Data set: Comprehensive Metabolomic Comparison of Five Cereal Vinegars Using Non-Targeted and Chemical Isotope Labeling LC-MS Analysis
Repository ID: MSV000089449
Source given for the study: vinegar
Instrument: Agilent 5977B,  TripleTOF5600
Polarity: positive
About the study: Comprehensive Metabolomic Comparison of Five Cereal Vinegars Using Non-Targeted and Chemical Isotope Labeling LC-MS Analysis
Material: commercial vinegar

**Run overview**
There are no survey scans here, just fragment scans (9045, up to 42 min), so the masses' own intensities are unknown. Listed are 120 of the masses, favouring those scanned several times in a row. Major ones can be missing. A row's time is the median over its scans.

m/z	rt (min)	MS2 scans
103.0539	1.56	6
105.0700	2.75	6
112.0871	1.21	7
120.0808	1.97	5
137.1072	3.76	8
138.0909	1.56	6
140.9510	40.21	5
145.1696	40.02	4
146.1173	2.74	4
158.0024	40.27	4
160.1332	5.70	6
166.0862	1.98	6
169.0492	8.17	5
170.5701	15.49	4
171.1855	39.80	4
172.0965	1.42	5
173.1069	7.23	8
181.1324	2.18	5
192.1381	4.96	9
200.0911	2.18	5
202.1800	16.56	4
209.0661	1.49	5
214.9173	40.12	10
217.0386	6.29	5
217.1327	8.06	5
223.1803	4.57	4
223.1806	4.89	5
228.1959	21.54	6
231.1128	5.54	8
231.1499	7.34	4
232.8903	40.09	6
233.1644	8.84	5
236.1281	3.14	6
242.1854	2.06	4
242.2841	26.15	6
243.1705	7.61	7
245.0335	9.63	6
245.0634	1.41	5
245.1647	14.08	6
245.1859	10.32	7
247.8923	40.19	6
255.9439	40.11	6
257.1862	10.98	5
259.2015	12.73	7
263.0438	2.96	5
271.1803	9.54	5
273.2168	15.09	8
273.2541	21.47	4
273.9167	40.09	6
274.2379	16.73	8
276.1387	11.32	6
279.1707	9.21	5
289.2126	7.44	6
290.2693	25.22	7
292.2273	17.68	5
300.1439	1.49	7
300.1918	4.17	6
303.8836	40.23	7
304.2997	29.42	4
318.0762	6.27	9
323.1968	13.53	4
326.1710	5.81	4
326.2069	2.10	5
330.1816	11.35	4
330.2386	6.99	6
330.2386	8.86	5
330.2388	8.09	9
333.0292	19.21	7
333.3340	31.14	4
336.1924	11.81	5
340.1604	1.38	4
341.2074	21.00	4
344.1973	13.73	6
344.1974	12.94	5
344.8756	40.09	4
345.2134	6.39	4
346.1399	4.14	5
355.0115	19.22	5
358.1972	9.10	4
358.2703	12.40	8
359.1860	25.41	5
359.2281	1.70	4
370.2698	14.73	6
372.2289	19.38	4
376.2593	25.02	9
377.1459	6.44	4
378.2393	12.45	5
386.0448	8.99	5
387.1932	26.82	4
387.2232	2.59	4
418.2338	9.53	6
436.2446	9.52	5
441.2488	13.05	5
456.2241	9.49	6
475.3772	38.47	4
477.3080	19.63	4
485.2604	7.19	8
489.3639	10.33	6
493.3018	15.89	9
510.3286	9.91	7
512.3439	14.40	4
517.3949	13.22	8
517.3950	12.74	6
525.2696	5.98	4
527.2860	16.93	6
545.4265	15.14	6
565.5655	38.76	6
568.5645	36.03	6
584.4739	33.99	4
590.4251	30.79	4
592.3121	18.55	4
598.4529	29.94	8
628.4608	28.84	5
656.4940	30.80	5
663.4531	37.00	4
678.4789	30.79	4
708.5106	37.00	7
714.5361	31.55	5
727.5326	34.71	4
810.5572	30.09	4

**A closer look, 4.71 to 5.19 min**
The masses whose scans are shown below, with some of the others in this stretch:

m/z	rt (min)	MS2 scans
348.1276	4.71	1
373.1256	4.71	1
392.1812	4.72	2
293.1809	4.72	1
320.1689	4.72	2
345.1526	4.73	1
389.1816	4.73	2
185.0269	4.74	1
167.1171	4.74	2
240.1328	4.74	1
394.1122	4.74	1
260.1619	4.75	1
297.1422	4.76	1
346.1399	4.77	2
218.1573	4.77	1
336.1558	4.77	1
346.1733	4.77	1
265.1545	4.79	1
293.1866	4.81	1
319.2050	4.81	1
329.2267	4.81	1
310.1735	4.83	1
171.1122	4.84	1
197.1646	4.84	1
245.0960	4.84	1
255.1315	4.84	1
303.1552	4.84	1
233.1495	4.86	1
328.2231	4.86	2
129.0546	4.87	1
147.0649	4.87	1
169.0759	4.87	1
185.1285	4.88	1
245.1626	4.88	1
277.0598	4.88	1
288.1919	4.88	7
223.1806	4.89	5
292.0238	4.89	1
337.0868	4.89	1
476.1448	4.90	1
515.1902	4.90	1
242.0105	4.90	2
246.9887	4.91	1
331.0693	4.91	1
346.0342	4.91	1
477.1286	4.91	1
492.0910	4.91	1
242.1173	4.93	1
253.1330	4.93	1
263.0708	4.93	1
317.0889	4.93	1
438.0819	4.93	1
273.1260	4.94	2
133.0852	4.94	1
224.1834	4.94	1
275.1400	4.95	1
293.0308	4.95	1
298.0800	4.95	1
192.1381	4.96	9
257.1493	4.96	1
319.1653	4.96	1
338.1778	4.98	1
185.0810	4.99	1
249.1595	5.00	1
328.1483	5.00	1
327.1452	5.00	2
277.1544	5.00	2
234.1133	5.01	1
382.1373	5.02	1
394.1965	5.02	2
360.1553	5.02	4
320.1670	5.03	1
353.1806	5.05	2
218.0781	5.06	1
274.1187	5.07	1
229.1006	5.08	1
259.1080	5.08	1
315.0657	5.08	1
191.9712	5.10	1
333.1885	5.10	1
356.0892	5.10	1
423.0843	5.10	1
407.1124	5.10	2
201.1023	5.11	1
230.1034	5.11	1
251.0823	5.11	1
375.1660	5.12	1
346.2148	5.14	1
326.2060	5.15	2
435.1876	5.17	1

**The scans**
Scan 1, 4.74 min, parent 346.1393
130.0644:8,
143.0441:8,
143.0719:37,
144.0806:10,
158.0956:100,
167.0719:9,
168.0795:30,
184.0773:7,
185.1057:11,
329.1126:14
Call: C17H20N3O5+; most likely C17H19N3O5 as [M+H]+. No structure assigned. (p = 0.98).
Candidates for C17H19N3O5 [M+H]+, with the chance of each:
  CC1NC(C(=O)NC(CC(=O)O)C(=O)O)Cc2c1[nH]c1ccccc21 (in silico): 0.14
  not listed: 0.86

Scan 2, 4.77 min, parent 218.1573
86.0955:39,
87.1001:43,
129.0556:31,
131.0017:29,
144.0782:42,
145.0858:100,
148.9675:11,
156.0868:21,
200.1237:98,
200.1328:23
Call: Low-mass fragments fit 86.0955 C5H12N+. No formula scored well. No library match.

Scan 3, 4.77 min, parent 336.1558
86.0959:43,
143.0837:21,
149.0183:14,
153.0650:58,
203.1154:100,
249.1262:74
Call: Low-mass fragments fit 86.0959 C5H12N+. Formula candidates: C16H22N3O5+, score 0.18. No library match.

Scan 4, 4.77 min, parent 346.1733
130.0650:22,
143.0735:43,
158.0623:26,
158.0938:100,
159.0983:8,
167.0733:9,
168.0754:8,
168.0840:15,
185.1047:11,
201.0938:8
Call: Low-mass fragments fit 130.0650 C9H8N+. No formula scored well. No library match.

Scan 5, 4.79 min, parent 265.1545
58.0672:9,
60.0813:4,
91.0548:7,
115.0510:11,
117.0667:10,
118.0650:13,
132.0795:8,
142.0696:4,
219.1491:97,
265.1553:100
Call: C14H21N2O3+; most likely C14H20N2O3 as [M+H]+. No structure assigned. (p = 0.83)

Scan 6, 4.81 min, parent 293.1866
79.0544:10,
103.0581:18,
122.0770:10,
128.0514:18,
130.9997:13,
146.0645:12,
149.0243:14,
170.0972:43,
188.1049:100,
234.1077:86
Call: Low-mass fragments fit 79.0544 C6H7+. No formula scored well. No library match.

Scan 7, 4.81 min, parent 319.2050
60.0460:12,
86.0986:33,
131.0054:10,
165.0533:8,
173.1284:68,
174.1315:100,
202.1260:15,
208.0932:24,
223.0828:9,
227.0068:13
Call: Ion formula probably C14H28N3O5+. What was isolated is the M+1 isotope of that ion.

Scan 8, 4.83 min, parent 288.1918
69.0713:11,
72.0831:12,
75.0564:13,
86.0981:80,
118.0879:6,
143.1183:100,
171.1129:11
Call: Ion formula probably C13H26N3O4+. Another ion of the same compound would help confirm this. (p = 0.68)

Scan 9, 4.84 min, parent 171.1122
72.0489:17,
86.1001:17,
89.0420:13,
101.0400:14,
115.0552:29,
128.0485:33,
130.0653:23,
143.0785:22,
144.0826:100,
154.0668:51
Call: Ion formula probably C8H15N2O2+. Some main peaks are unassigned, so the spectrum may be mixed.

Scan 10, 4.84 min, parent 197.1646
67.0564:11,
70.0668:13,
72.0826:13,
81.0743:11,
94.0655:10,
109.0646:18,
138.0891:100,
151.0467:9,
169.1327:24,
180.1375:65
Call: Neutral losses: NH3 to 180.1375, C2H4 to 169.1327. C11H21N2O+; most likely C11H20N2O as [M+H]+. No structure assigned. Some main peaks are unassigned, so the spectrum may be mixed.

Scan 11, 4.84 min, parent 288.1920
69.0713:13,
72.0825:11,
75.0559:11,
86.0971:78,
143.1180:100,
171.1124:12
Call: C13H26N3O4+; most likely C13H25N3O4 as [M+H]+. No structure assigned. (p = 0.98).
Candidates for C13H25N3O4 [M+H]+, with the chance of each:
  Gly-Ile-Val, CCC(C)C(NC(=O)CN)C(=O)NC(C(=O)O)C(C)C: 0.23
  Gly-Leu-Val, CC(C)CC(NC(=O)CN)C(=O)NC(C(=O)O)C(C)C: 0.07
  not listed: 0.70

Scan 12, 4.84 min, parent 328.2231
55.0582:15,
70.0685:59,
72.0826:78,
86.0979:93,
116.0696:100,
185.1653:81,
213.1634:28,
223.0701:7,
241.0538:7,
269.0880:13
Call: Ion formula probably C16H30N3O4+. The call may need more than this one scan.

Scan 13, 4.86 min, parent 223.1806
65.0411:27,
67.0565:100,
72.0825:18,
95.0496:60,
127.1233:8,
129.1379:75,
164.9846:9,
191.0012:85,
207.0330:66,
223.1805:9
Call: C13H23N2O+; most likely C13H22N2O as [M+H]+. No structure assigned. Some main peaks are unassigned, so the spectrum may be mixed.

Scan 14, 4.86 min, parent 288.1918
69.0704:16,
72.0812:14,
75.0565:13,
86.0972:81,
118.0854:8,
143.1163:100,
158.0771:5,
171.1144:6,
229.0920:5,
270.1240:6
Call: C13H26N3O4+; most likely C13H25N3O4 as [M+H]+. No structure assigned. (p = 0.96).
Candidates for C13H25N3O4 [M+H]+, with the chance of each:
  Gly-Ile-Val, CCC(C)C(NC(=O)CN)C(=O)NC(C(=O)O)C(C)C: 0.23
  Gly-Leu-Val, CC(C)CC(NC(=O)CN)C(=O)NC(C(=O)O)C(C)C: 0.07
  not listed: 0.70

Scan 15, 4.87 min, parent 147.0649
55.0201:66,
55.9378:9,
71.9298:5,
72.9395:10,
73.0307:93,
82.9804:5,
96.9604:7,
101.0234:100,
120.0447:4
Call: Neutral losses: C2H6O to 101.0234. Low-mass fragments fit 101.0234 C4H5O3+. No formula scored well. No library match.

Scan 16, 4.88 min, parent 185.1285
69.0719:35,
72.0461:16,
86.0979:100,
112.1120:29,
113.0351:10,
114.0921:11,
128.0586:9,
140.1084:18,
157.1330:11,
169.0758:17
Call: Neutral losses: CO to 157.1330, CH3NO to 140.1084. Ion formula probably C9H17N2O2+. The call may need more than this one scan.

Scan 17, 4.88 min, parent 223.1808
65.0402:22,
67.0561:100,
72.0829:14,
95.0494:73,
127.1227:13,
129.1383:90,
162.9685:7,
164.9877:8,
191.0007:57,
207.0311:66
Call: C13H23N2O+; most likely C13H22N2O as [M+H]+. No structure assigned. Some main peaks are unassigned, so the spectrum may be mixed.

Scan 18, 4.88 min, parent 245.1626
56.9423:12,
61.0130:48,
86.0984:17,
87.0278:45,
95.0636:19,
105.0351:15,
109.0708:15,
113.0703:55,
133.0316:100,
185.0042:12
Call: Appears at about the same time as scan 13, and together they fit one molecule, C13H22N2O, as [M+H]+ there and [M+Na]+ here. That would make the ion C13H22N2NaO+.

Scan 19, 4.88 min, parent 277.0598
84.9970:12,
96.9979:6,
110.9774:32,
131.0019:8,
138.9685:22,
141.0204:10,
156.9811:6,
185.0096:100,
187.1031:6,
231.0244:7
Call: Reads as metal adduct ion. (p = 0.53)

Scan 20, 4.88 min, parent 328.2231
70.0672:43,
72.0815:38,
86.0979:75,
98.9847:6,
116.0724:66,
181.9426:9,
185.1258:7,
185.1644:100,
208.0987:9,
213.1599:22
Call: Ion formula probably C16H30N3O4+. The call may need more than this one scan.

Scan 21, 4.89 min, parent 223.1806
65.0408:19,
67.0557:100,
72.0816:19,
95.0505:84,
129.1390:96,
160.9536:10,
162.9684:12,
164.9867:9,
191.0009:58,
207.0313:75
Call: C13H23N2O+; most likely C13H22N2O as [M+H]+. No structure assigned.

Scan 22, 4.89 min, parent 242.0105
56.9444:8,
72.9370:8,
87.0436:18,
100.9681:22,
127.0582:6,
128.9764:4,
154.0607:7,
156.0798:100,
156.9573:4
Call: No formula scored well. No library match.

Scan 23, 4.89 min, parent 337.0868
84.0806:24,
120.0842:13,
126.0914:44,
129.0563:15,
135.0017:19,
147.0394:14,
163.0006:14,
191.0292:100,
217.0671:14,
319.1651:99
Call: Neutral losses: C6H10O4 to 191.0292. Low-mass fragments fit 84.0806 C5H10N+. No formula scored well. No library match.

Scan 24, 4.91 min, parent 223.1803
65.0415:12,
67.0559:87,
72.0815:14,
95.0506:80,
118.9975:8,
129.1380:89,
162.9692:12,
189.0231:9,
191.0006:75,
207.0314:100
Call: C13H23N2O+; most likely C13H22N2O as [M+H]+. No structure assigned. Some main peaks are unassigned, so the spectrum may be mixed.

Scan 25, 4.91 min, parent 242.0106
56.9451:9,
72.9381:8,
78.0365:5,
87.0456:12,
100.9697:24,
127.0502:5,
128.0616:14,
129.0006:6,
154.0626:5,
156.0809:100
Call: No formula scored well. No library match.

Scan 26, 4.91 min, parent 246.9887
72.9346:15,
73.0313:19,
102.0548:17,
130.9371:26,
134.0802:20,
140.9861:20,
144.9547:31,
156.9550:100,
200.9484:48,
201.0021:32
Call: Neutral losses: C2H6O to 200.9484. No formula scored well. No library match.

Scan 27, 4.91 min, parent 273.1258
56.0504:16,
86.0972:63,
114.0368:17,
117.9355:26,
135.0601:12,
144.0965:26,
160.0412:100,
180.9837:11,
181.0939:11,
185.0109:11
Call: Low-mass fragments fit 86.0972 C5H12N+, 56.0504 C3H6N+. No formula scored well. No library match.

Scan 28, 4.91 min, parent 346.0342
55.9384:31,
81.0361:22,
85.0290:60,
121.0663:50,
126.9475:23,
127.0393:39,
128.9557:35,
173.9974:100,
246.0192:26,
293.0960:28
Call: Low-mass fragments fit 85.0290 C4H5O2+. No formula scored well. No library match.

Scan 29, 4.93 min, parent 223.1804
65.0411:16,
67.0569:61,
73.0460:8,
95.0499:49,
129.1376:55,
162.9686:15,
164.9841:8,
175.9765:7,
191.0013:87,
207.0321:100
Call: C13H23N2O+; most likely C13H22N2O as [M+H]+. No structure assigned. Some main peaks are unassigned, so the spectrum may be mixed.

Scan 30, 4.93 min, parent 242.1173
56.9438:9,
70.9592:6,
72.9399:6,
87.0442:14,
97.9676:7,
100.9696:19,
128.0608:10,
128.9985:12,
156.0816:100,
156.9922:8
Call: C15H16NO2+; most likely C15H15NO2 as [M+H]+. No structure assigned. (p = 0.93)

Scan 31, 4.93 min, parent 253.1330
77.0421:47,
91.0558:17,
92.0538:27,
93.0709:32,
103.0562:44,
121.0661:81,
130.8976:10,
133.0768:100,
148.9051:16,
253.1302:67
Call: Low-mass fragments fit 121.0661 C8H9O+, 93.0709 C7H9+. No formula scored well. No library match.

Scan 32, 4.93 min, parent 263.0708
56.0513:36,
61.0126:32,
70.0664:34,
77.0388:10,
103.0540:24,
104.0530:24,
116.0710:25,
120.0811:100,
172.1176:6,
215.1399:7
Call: Low-mass fragments fit 120.0811 C8H10N+, 116.0710 C5H10NO2+, 77.0388 C6H5+, 70.0664 C4H8N+. No formula scored well. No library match.

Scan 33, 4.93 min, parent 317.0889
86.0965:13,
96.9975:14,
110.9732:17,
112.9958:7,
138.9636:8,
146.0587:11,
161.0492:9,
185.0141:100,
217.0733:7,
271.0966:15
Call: Low-mass fragments fit 86.0965 C5H12N+. No formula scored well. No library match.

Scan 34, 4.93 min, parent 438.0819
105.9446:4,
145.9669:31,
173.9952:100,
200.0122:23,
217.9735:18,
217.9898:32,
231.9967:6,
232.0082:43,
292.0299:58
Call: Formula candidates: C17H21NNaO9S+, score 0.12. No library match.

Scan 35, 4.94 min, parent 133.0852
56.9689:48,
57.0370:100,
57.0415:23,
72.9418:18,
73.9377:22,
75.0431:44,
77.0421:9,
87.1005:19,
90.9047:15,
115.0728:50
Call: Ion formula probably C6H13O3+. Some main peaks are unassigned, so the spectrum may be mixed.

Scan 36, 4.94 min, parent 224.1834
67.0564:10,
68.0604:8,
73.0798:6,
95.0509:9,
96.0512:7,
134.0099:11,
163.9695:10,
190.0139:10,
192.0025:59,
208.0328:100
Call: Ion formula probably C13H23N2O+. What was isolated is the M+1 isotope of that ion.

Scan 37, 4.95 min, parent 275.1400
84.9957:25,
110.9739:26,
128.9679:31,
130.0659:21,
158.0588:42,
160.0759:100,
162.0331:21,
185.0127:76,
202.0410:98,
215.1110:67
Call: Ion formula probably C15H19N2O3+. Another ion of the same compound would help confirm this. Some main peaks are unassigned, so the spectrum may be mixed.

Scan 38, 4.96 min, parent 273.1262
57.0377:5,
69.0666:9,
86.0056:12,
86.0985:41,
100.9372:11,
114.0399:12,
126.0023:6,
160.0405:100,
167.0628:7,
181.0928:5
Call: Ion formula probably C12H21N2O3S+. Some main peaks are unassigned, so the spectrum may be mixed.

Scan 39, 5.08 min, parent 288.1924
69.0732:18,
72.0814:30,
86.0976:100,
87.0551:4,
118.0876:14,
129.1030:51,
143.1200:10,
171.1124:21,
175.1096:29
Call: Tentatively Ile-Gly-Val, CCC(C)C(N)C(=O)NCC(=O)NC(C(=O)O)C(C)C or a related isomer (C13H25N3O4, [M+H]+). (p = 0.52).
Candidates for C13H25N3O4 [M+H]+, with the chance of each:
  Ile-Gly-Val, CCC(C)C(N)C(=O)NCC(=O)NC(C(=O)O)C(C)C: 0.46
  Leu-Gly-Val, CC(C)CC(N)C(=O)NCC(=O)NC(C(=O)O)C(C)C: 0.06
  not listed: 0.48

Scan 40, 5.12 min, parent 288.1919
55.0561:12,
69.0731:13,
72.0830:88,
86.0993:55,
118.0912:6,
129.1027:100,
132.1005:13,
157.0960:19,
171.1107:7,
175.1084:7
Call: The ion is C13H26N3O4+. A better scan would help confirm this. Some main peaks are unassigned, so the spectrum may be mixed.

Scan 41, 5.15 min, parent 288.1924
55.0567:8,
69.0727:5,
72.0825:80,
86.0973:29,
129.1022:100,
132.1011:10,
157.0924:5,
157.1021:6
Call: C13H26N3O4+; most likely C13H25N3O4 as [M+H]+. No structure assigned. A better scan would help confirm this. (p = 0.87).
Candidates for C13H25N3O4 [M+H]+, with the chance of each:
  Ile-Gly-Val, CCC(C)C(N)C(=O)NCC(=O)NC(C(=O)O)C(C)C: 0.45
  Leu-Gly-Val, CC(C)CC(N)C(=O)NCC(=O)NC(C(=O)O)C(C)C: 0.05
  not listed: 0.50

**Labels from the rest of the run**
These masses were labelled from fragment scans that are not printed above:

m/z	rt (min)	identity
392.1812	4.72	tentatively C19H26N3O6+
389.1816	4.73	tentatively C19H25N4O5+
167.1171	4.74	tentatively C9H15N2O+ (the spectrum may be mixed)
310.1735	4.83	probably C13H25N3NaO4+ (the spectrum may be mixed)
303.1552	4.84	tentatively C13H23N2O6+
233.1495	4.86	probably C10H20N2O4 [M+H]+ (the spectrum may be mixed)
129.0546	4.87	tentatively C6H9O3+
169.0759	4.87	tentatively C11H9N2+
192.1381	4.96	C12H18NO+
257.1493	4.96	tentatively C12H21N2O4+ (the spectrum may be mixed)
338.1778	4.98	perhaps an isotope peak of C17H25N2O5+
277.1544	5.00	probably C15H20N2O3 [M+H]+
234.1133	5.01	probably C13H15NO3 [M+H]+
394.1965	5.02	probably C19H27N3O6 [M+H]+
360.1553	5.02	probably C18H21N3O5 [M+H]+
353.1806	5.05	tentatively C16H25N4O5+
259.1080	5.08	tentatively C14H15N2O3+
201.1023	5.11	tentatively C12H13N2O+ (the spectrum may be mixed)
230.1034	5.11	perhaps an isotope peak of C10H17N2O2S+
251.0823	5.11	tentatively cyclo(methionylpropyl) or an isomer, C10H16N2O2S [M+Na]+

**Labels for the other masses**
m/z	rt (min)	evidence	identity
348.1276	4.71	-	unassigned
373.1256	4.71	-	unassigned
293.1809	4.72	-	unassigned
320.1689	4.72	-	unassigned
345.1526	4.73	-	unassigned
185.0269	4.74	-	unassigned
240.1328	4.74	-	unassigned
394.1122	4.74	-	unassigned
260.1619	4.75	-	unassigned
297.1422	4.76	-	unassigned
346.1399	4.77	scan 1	probably C17H19N3O5 [M+H]+
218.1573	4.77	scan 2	unassigned
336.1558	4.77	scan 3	unassigned
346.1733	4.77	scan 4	unassigned
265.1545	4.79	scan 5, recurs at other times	probably C14H20N2O3 [M+H]+ (perhaps background, or a peak's tail)
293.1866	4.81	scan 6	unassigned
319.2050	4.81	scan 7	perhaps an isotope peak of C14H28N3O5+
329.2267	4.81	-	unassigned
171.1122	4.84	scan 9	tentatively C8H15N2O2+ (the spectrum may be mixed)
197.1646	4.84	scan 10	probably C11H20N2O [M+H]+ (the spectrum may be mixed)
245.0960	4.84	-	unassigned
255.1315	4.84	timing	probably [M+Na]+ of the molecule that gives 233.1495 (C10H20N2O4)
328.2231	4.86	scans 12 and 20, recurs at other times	tentatively C16H30N3O4+ (perhaps background, or a peak's tail)
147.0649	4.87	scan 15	unassigned
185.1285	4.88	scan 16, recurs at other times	tentatively C9H17N2O2+ (perhaps background, or a peak's tail)
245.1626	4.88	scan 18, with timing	probably [M+Na]+ of the molecule that gives 223.1806 (C13H22N2O)
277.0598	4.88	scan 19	probably a metal adduct ion
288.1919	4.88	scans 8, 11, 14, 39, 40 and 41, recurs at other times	tentatively Ile-Gly-Val or an isomer, C13H25N3O4 [M+H]+ (perhaps background, or a peak's tail)
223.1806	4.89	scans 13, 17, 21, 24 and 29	probably C13H22N2O [M+H]+ (the spectrum may be mixed)
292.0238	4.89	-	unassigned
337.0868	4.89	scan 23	unassigned
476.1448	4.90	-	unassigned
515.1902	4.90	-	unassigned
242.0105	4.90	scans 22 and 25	unassigned
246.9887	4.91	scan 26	unassigned
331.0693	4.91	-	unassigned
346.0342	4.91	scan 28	unassigned
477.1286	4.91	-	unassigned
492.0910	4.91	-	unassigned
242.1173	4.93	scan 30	probably C15H15NO2 [M+H]+
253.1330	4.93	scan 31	unassigned
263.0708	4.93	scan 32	unassigned
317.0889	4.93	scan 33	unassigned
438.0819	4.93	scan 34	unassigned
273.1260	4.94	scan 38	tentatively C12H21N2O3S+ (the spectrum may be mixed)
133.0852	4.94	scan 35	tentatively C6H13O3+ (the spectrum may be mixed)
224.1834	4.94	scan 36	perhaps an isotope peak of C13H23N2O+
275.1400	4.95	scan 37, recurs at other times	tentatively C15H19N2O3+ (the spectrum may be mixed) (perhaps background, or a peak's tail)
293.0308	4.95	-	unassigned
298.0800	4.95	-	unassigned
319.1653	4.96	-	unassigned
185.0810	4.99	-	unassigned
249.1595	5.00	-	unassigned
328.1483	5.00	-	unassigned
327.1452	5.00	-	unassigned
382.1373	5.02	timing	probably [M+Na]+ of the molecule that gives 360.1553 (C18H21N3O5)
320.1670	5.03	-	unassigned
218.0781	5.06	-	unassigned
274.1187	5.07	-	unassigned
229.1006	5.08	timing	probably [M+H]+ of the molecule that gives 251.0823 (tentatively cyclo(methionylpropyl) or an isomer)
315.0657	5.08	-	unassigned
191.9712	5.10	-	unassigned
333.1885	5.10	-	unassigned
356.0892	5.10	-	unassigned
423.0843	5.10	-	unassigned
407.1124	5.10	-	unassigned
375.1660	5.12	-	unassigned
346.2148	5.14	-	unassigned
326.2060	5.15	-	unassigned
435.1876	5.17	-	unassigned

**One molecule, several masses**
- At 4.86 min, 2 masses probably come from one molecule, C10H20N2O4: 233.1495 [M+H]+ and 255.1315 [M+Na]+.
- At 4.89 min, 2 masses probably come from one molecule, C13H22N2O: 223.1806 [M+H]+ and 245.1626 [M+Na]+.
- At 5.02 min, 2 masses probably come from one molecule, C18H21N3O5: 360.1553 [M+H]+ and 382.1373 [M+Na]+.
- At 5.11 min, 2 masses probably come from one molecule, tentatively cyclo(methionylpropyl) or an isomer (C10H16N2O2S): 251.0823 [M+Na]+ and 229.1006 [M+H]+.